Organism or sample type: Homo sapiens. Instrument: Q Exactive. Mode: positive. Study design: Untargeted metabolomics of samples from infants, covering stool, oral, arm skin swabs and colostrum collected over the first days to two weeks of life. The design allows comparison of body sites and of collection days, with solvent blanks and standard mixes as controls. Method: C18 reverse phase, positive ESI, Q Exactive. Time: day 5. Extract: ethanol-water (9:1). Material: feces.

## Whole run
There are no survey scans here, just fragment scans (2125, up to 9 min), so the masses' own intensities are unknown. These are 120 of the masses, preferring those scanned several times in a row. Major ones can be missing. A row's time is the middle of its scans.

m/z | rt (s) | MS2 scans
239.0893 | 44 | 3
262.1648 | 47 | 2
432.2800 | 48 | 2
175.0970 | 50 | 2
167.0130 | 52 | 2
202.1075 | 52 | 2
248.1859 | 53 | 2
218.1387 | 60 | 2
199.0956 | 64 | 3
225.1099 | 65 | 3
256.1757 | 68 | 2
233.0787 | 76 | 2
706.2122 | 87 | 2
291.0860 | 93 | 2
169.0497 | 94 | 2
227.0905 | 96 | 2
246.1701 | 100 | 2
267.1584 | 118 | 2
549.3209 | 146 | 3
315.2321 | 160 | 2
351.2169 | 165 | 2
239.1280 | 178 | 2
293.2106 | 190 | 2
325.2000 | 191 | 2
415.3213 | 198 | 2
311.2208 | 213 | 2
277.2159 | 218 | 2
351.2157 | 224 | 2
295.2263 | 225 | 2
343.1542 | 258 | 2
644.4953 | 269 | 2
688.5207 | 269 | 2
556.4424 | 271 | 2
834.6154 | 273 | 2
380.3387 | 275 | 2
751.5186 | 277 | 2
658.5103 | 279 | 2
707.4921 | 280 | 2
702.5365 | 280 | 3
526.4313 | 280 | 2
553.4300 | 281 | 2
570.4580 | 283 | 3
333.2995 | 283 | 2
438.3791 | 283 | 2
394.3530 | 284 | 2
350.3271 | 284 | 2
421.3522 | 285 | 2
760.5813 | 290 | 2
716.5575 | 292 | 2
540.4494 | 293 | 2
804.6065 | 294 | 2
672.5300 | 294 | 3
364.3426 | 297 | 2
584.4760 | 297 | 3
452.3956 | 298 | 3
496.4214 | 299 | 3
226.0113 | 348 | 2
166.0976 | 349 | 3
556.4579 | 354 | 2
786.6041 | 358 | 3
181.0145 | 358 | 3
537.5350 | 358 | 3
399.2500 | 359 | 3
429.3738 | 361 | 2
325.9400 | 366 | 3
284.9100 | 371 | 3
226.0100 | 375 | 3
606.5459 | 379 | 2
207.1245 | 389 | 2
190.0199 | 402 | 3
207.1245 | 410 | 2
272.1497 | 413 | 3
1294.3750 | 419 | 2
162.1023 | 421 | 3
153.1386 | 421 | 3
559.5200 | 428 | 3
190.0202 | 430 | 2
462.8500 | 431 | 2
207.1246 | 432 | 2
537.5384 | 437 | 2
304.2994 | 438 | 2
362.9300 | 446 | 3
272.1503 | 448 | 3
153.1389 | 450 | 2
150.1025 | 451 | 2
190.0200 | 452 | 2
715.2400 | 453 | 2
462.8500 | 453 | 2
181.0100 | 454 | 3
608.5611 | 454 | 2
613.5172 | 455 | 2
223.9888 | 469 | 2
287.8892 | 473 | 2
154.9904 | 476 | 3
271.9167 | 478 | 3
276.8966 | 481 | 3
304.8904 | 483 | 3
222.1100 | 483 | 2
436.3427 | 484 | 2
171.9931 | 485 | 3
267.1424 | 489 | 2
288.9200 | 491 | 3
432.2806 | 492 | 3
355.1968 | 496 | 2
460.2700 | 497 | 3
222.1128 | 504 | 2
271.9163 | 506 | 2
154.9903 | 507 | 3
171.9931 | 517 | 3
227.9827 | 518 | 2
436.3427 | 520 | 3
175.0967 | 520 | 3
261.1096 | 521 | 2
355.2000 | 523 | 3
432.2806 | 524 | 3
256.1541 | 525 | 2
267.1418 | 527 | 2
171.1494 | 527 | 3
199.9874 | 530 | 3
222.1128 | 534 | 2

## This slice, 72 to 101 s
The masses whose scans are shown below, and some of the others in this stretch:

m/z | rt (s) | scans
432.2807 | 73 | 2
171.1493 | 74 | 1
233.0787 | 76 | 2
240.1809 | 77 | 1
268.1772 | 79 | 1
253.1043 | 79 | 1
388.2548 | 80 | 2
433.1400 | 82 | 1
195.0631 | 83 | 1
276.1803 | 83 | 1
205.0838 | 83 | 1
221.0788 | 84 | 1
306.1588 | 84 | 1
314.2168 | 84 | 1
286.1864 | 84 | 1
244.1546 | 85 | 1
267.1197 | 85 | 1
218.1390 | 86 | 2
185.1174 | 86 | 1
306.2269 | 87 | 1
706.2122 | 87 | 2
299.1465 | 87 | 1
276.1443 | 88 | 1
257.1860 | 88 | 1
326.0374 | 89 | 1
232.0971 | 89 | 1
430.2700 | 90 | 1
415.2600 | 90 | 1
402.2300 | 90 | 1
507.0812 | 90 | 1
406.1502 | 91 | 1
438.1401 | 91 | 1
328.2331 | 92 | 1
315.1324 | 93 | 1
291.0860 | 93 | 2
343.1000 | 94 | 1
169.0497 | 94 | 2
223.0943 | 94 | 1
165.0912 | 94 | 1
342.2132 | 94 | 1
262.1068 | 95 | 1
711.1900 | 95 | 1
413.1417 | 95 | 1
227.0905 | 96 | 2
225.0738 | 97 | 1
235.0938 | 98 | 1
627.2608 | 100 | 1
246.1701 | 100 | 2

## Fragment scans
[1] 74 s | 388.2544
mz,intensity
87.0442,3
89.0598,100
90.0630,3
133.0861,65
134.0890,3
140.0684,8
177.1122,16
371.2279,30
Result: [M+NH4]+ of C16H34O9, probably Octaethylene glycol, OCCOCCOCCOCCOCCOCCOCCOCCO. Class: Organooxygen compounds.
Ranked candidates for C16H34O9 [M+NH4]+:
Octaethylene glycol, OCCOCCOCCOCCOCCOCCOCCOCCO 90%
other 10%
Peak assignments:
m/z 89.0598 C4H9O2+ from *CCOCCO
m/z 133.0861 C6H13O3+ from *CCOCCOCCO
m/z 177.1122 C8H17O4+ from *CCOCCOCCOCCO
m/z 371.2279 C16H35O9+ loss of NH3

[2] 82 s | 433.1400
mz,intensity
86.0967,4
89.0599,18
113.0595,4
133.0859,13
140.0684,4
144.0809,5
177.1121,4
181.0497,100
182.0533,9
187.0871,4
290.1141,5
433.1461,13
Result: Ranked ion formulas (unconfirmed): C24H21N2O6+ 0.15. Low-mass fragments fit 89.0599 C4H9O2+. Often a marker: 89.0599 (polyethylene glycol unit); isomers are possible.

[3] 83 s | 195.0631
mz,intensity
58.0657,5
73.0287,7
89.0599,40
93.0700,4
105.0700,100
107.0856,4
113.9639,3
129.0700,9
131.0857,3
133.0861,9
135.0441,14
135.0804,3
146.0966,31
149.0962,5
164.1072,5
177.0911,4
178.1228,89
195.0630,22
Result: Best ion formula, uncertain: C8H12NaO4+. This scan alone may not settle the call.
Peak assignments:
m/z 73.0287 C3H5O2+
m/z 89.0599 C4H9O2+
m/z 93.0700 C7H9+
m/z 135.0441 C8H7O2+
m/z 195.0630 precursor

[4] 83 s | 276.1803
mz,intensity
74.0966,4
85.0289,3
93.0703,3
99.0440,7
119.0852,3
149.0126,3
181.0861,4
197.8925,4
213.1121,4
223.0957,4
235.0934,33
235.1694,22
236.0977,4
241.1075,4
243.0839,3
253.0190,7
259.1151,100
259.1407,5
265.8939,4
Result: Composition C13H26NO5+; not identified further. This scan alone may not settle the call. Some main peaks are unassigned, so the spectrum may be mixed.

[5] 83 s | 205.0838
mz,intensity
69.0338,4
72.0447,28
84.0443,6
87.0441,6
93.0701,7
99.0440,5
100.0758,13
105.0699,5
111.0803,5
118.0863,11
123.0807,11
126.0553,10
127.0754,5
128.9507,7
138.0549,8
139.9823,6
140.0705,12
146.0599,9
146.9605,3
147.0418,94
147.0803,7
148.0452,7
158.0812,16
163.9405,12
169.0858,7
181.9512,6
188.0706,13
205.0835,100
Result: Best ion formula, uncertain: C10H14NaO3+.

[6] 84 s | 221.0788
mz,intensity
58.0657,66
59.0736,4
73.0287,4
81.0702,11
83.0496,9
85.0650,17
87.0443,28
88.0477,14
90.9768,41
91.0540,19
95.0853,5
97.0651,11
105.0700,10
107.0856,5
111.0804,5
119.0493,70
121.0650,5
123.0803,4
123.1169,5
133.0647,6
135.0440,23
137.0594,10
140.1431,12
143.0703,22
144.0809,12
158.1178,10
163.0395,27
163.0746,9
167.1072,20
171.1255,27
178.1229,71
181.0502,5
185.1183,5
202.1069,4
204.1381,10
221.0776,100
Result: C10H14NaO4+; most likely C10H14O4 as [M+Na]+. No structure assigned.

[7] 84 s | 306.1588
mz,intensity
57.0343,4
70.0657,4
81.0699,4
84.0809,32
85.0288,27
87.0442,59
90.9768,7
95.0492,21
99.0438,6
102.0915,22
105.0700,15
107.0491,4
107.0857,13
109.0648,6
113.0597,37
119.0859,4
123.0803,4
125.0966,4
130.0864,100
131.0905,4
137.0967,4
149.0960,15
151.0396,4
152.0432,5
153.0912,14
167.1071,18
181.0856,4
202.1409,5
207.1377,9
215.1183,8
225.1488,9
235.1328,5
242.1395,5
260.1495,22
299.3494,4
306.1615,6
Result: Low-mass fragments fit 107.0857 C8H11+, 105.0700 C8H9+, 87.0442 C4H7O2+, 85.0288 C4H5O2+, 84.0809 C5H10N+. Often a marker: 84.0809 (lysine or pipecolate immonium); isomers are possible.

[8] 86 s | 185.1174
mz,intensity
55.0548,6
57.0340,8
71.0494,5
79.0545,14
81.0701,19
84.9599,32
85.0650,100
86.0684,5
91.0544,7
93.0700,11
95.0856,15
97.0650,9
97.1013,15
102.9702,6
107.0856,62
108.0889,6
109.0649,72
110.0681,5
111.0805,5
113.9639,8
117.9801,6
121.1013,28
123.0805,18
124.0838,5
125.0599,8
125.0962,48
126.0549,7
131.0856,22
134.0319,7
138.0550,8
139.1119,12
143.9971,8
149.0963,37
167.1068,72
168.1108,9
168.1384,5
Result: Composition C10H17O3+; not identified further.
Peak assignments:
m/z 55.0548 C4H7+
m/z 57.0340 C3H5O+
m/z 71.0494 C4H7O+
m/z 79.0545 C6H7+
m/z 81.0701 C6H9+
m/z 85.0650 C5H9O+
m/z 91.0544 C7H7+
m/z 93.0700 C7H9+ loss of C3H8O3
m/z 95.0856 C7H11+ loss of C3H6O3
m/z 97.0650 C6H9O+ loss of C4H8O2
m/z 97.1013 C7H13+ loss of C3H4O3
m/z 107.0856 C8H11+ loss of C2H6O3
m/z 109.0649 C7H9O+ loss of C3H8O2
m/z 111.0805 C7H11O+ loss of C3H6O2
m/z 121.1013 C9H13+ loss of CH2O2 + H2O
m/z 123.0805 C8H11O+ loss of C2H6O2
m/z 125.0599 C7H9O2+ loss of C3H8O
m/z 125.0962 C8H13O+ loss of C2H4O2
m/z 131.0856 C10H11+ loss of 3 H2O
m/z 139.1119 C9H15O+ loss of CH2O2
m/z 149.0963 C10H13O+ loss of 2 H2O
m/z 167.1068 C10H15O2+ loss of H2O

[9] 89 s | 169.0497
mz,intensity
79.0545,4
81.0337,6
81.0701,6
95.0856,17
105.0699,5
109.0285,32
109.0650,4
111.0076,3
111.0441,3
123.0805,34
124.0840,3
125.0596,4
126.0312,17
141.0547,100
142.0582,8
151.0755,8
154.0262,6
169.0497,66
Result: C8H9O4+; most likely C8H8O4 as [M+H]+. No structure assigned.
Ranked candidates for C8H8O4 [M+H]+:
2,6-Dimethoxyquinone, COC1=CC(=O)C=C(OC)C1=O 18%
2,5-Dimethoxy-1,4-benzoquinone, COC1=CC(=O)C(OC)=CC1=O 14%
4,5-dimethoxycyclohexa-3,5-diene-1,2-dione, COC1=CC(=O)C(=O)C=C1OC 5%
3,5-dimethoxycyclohexa-3,5-diene-1,2-dione, COC1=CC(=O)C(=O)C(OC)=C1 4%
other 59%
Peak assignments:
m/z 79.0545 C6H7+ loss of C2H2O4
m/z 81.0337 C5H5O+ loss of C3H4O3
m/z 81.0701 C6H9+ loss of C2O4
m/z 109.0285 C6H5O2+ loss of C2H4O2
m/z 126.0312 C6H6O3+•
m/z 141.0547 C7H9O3+ loss of CO
m/z 169.0497 precursor

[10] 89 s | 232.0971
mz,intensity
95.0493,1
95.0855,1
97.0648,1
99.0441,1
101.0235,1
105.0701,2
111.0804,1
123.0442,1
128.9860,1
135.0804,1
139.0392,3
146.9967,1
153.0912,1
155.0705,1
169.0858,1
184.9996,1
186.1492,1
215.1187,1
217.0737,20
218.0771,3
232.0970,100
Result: Ranked ion formulas (unconfirmed): C13H14NO3+ 0.54. The first would be C13H13NO3 as [M+H]+. If C13H14NO3+: fragments: 155.0705 C8H11O3+, 139.0392 C7H7O3+, 111.0804 C7H11O+, 105.0701 C8H9+, 101.0235 C4H5O3+, 99.0441 C5H7O2+, 95.0855 C7H11+, 95.0493 C6H7O+.

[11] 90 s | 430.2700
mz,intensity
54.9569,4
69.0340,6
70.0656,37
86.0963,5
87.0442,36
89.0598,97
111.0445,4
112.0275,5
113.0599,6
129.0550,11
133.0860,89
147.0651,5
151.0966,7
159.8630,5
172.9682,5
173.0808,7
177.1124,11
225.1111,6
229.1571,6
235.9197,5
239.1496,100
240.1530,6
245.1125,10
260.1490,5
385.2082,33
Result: Low-mass fragments fit 89.0598 C4H9O2+, 87.0442 C4H7O2+, 86.0963 C5H12N+, 70.0656 C4H8N+, 69.0340 C4H5O+. Often a marker: 89.0598 (polyethylene glycol unit), 70.0656 (proline immonium); isomers are possible.

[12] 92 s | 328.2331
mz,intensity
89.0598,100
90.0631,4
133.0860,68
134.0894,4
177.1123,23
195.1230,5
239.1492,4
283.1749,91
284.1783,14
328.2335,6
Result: Tentatively CCOCCOCCOCCOCCOCCOCCO (C14H30O7, [M+NH4]+). Class: Organooxygen compounds.
Ranked candidates for C14H30O7 [M+NH4]+:
CCOCCOCCOCCOCCOCCOCCO 63%
other 37%
Peak assignments:
m/z 89.0598 C4H9O2+
m/z 133.0860 C6H13O3+
m/z 177.1123 C8H17O4+
m/z 195.1230 C8H19O5+
m/z 239.1492 C10H23O6+ loss of C4H11NO
m/z 283.1749 C12H27O7+ loss of C2H7N
m/z 328.2335 precursor

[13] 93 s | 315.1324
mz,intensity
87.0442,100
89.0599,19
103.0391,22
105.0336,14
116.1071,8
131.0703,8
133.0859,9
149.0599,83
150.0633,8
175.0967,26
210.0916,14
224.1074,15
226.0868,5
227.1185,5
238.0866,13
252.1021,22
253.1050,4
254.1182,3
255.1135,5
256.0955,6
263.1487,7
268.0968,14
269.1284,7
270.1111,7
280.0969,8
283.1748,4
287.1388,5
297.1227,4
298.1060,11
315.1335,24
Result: Best ion formula, uncertain: C17H19N2O4+.
Peak assignments:
m/z 87.0442 C4H7O2+
m/z 103.0391 C4H7O3+
m/z 105.0336 C7H5O+
m/z 131.0703 C6H11O3+
m/z 149.0599 C9H9O2+
m/z 210.0916 C14H12NO+
m/z 224.1074 C15H14NO+ loss of C2H5NO3
m/z 226.0868 C14H12NO2+ loss of C3H7NO2
m/z 227.1185 C14H15N2O+ loss of C3H4O3
m/z 238.0866 C15H12NO2+ loss of C2H7NO2
m/z 252.1021 C16H14NO2+ loss of CH5NO2
m/z 255.1135 C15H15N2O2+ loss of C2H4O2
m/z 256.0955 C15H14NO3+ loss of C2H5NO
m/z 268.0968 C16H14NO3+ loss of CH5NO
m/z 269.1284 C16H17N2O2+ loss of CH2O2
m/z 270.1111 C16H16NO3+ loss of CH3NO
m/z 280.0969 C17H14NO3+ loss of H2O + NH3
m/z 287.1388 C16H19N2O3+ loss of CO
m/z 298.1060 C17H16NO4+ loss of NH3
m/z 315.1335 precursor

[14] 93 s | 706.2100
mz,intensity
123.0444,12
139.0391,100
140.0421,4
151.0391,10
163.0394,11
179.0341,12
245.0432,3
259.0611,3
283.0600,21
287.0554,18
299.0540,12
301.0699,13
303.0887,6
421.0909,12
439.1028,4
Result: Best ion formula, uncertain: C36H36NO14+.
Peak assignments:
m/z 123.0444 C7H7O2+
m/z 139.0391 C7H7O3+
m/z 151.0391 C8H7O3+
m/z 163.0394 C9H7O3+
m/z 179.0341 C9H7O4+
m/z 283.0600 C16H11O5+
m/z 287.0554 C15H11O6+
m/z 299.0540 C16H11O6+
m/z 301.0699 C16H13O6+
m/z 421.0909 C23H17O8+
m/z 439.1028 C23H19O9+

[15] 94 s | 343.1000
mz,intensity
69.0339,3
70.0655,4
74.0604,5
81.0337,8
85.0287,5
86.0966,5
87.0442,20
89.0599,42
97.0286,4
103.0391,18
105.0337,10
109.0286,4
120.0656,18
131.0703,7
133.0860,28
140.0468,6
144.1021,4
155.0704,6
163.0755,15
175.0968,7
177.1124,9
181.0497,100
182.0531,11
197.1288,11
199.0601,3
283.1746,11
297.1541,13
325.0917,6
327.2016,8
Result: Tentatively COc1cc(C(=O)OCC2OC(O)C(O)C(O)C2O)cc(OC)c1O or a related isomer (C15H20O10, [M+H-H2O]+).
Peak assignments:
m/z 81.0337 C5H5O+
m/z 85.0287 C4H5O2+
m/z 87.0442 C4H7O2+
m/z 89.0599 C4H9O2+
m/z 103.0391 C4H7O3+
m/z 105.0337 C7H5O+
m/z 109.0286 C6H5O2+
m/z 131.0703 C6H11O3+
m/z 133.0860 C6H13O3+
m/z 155.0704 C8H11O3+
m/z 163.0755 C10H11O2+
m/z 175.0968 C8H15O4+
m/z 181.0497 C9H9O4+
m/z 325.0917 C15H17O8+ loss of H2O

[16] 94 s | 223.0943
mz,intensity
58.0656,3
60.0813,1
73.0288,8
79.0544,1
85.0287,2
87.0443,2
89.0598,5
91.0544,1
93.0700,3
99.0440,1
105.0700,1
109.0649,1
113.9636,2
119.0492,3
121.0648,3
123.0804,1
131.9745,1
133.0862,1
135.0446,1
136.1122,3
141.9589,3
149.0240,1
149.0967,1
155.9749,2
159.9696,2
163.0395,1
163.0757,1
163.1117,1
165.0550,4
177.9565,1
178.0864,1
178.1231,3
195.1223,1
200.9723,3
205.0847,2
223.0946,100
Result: Best ion formula, uncertain: C10H16NaO4+.
Peak assignments:
m/z 73.0288 C3H5O2+
m/z 79.0544 C6H7+
m/z 85.0287 C4H5O2+
m/z 87.0443 C4H7O2+
m/z 89.0598 C4H9O2+
m/z 91.0544 C7H7+
m/z 93.0700 C7H9+
m/z 99.0440 C5H7O2+
m/z 105.0700 C8H9+
m/z 109.0649 C7H9O+
m/z 119.0492 C8H7O+
m/z 121.0648 C8H9O+
m/z 123.0804 C8H11O+
m/z 133.0862 C6H13O3+ loss of C4H3NaO
m/z 135.0446 C8H7O2+
m/z 149.0967 C10H13O+
m/z 163.0757 C10H11O2+
m/z 205.0847 C10H14NaO3+ loss of H2O
m/z 223.0946 precursor

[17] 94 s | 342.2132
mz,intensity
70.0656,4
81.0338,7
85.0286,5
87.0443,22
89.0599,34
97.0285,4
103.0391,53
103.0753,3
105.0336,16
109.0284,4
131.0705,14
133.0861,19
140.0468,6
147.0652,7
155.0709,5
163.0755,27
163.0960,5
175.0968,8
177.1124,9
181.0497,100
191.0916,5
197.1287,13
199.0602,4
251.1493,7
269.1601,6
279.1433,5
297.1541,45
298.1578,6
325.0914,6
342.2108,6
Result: C14H32NO8+; most likely C14H28O8 as [M+NH4]+. No structure assigned.
Ranked candidates for C14H28O8 [M+NH4]+:
CCOC(=O)COCCOCCOCCOCCOCCO 12%
other 88%
Peak assignments:
m/z 81.0338 C5H5O+
m/z 85.0286 C4H5O2+
m/z 87.0443 C4H7O2+
m/z 89.0599 C4H9O2+
m/z 103.0391 C4H7O3+
m/z 105.0336 C7H5O+
m/z 109.0284 C6H5O2+
m/z 131.0705 C6H11O3+
m/z 133.0861 C6H13O3+
m/z 147.0652 C6H11O4+
m/z 155.0709 C8H11O3+
m/z 163.0755 C10H11O2+
m/z 163.0960 C7H15O4+
m/z 175.0968 C8H15O4+
m/z 177.1124 C8H17O4+
m/z 181.0497 C9H9O4+
m/z 251.1493 C11H23O6+ loss of C3H9NO2
m/z 269.1601 C11H25O7+ loss of C3H7NO
m/z 279.1433 C12H23O7+
m/z 297.1541 C12H25O8+ loss of C2H7N
m/z 342.2108 precursor

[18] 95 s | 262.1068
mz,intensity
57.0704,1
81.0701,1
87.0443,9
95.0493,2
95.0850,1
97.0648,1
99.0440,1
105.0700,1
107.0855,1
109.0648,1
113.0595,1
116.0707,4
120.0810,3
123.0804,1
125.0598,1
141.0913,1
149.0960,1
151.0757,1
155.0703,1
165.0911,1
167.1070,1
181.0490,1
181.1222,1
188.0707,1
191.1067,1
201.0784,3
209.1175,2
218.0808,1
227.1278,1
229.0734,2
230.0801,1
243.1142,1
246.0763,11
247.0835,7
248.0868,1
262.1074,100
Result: C14H16NO4+; most likely C14H15NO4 as [M+H]+. No structure assigned.
Peak assignments:
m/z 57.0704 C4H9+
m/z 81.0701 C6H9+
m/z 87.0443 C4H7O2+
m/z 95.0493 C6H7O+
m/z 95.0850 C7H11+
m/z 97.0648 C6H9O+
m/z 99.0440 C5H7O2+
m/z 105.0700 C8H9+
m/z 107.0855 C8H11+
m/z 109.0648 C7H9O+
m/z 113.0595 C6H9O2+
m/z 116.0707 C5H10NO2+
m/z 120.0810 C8H10N+
m/z 123.0804 C8H11O+
m/z 125.0598 C7H9O2+
m/z 141.0913 C8H13O2+
m/z 149.0960 C10H13O+
m/z 151.0757 C9H11O2+
m/z 155.0703 C8H11O3+
m/z 165.0911 C10H13O2+ loss of C4H3NO2
m/z 181.0490 C9H9O4+ loss of C5H7N
m/z 188.0707 C11H10NO2+ loss of C3H6O2
m/z 191.1067 C12H15O2+ loss of C2HNO2
m/z 201.0784 C12H11NO2+•
m/z 218.0808 C12H12NO3+ loss of C2H4O
m/z 229.0734 C13H11NO3+•
m/z 230.0801 C13H12NO3+ loss of CH4O
m/z 246.0763 C13H12NO4+ loss of CH4
m/z 247.0835 C13H13NO4+•
m/z 262.1074 precursor

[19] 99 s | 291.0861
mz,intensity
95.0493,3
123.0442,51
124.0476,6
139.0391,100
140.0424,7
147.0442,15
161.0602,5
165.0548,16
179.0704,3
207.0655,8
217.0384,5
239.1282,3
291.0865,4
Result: Level 2: epicatechin | C15H14O6 | [M+H]+ | C1(c2ccc(O)c(O)c2)Oc2cc(O)cc(O)c2CC1O The isomer 3`,4,4`,5,7-Pentahydroxyflavan (Oc1cc(O)c2c(c1)OC(c1ccc(O)c(O)c1)CC2O) fits about as well.
Peak assignments:
m/z 95.0493 C6H7O+
m/z 123.0442 C7H7O2+
m/z 139.0391 C7H7O3+
m/z 147.0442 C9H7O2+
m/z 161.0602 C10H9O2+
m/z 165.0548 C9H9O3+
m/z 179.0704 C10H11O3+
m/z 207.0655 C11H11O4+ loss of C4H4O2
m/z 291.0865 precursor

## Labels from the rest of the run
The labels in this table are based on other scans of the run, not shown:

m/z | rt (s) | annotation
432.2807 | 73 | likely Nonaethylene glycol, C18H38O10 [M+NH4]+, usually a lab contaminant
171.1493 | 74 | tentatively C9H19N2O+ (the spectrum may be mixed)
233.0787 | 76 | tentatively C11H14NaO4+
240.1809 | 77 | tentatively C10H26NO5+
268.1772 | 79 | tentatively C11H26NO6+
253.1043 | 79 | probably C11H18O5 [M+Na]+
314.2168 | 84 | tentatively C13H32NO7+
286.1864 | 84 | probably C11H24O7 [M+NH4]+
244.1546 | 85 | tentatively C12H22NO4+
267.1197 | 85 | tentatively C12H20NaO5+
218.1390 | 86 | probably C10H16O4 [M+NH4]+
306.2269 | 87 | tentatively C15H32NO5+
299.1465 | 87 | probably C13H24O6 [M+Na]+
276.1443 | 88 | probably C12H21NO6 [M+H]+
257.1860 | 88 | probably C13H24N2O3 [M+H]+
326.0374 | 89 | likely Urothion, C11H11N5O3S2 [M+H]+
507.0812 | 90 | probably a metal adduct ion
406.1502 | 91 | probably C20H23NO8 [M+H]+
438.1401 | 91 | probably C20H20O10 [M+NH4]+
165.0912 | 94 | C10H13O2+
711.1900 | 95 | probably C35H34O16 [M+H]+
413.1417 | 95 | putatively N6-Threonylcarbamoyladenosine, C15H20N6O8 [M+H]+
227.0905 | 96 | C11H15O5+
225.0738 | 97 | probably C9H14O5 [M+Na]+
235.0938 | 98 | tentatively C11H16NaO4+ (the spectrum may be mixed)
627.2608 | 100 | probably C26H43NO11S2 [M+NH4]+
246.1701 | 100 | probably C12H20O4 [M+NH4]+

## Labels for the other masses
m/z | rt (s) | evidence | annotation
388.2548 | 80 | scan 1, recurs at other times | likely Octaethylene glycol, C16H34O9 [M+NH4]+, usually a lab contaminant (perhaps background, or a peak's tail)
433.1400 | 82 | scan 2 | not assigned
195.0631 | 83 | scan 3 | tentatively C8H12NaO4+
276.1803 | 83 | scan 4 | probably C13H26NO5+ (the spectrum may be mixed)
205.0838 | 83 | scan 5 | tentatively C10H14NaO3+
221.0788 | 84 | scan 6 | probably C10H14O4 [M+Na]+
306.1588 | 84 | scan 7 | not assigned
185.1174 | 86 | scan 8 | C10H17O3+
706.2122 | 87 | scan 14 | tentatively C36H36NO14+
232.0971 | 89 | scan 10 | not assigned
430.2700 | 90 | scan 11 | not assigned
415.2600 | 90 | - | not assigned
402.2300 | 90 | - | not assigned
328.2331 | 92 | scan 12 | tentatively CCOCCOCCOCCOCCOCCOCCO, C14H30O7 [M+NH4]+, usually a lab contaminant
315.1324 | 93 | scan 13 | tentatively C17H19N2O4+
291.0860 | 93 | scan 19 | putatively epicatechin or an isomer, C15H14O6 [M+H]+
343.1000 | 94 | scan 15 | tentatively COc1cc(C(=O)OCC2OC(O)C(O)C(O)C2O)cc(OC)c1O or an isomer, C15H20O10 [M+H-H2O]+
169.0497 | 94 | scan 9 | probably C8H8O4 [M+H]+
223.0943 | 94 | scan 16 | tentatively C10H16NaO4+
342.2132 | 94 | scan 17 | probably C14H28O8 [M+NH4]+
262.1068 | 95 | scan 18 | probably C14H15NO4 [M+H]+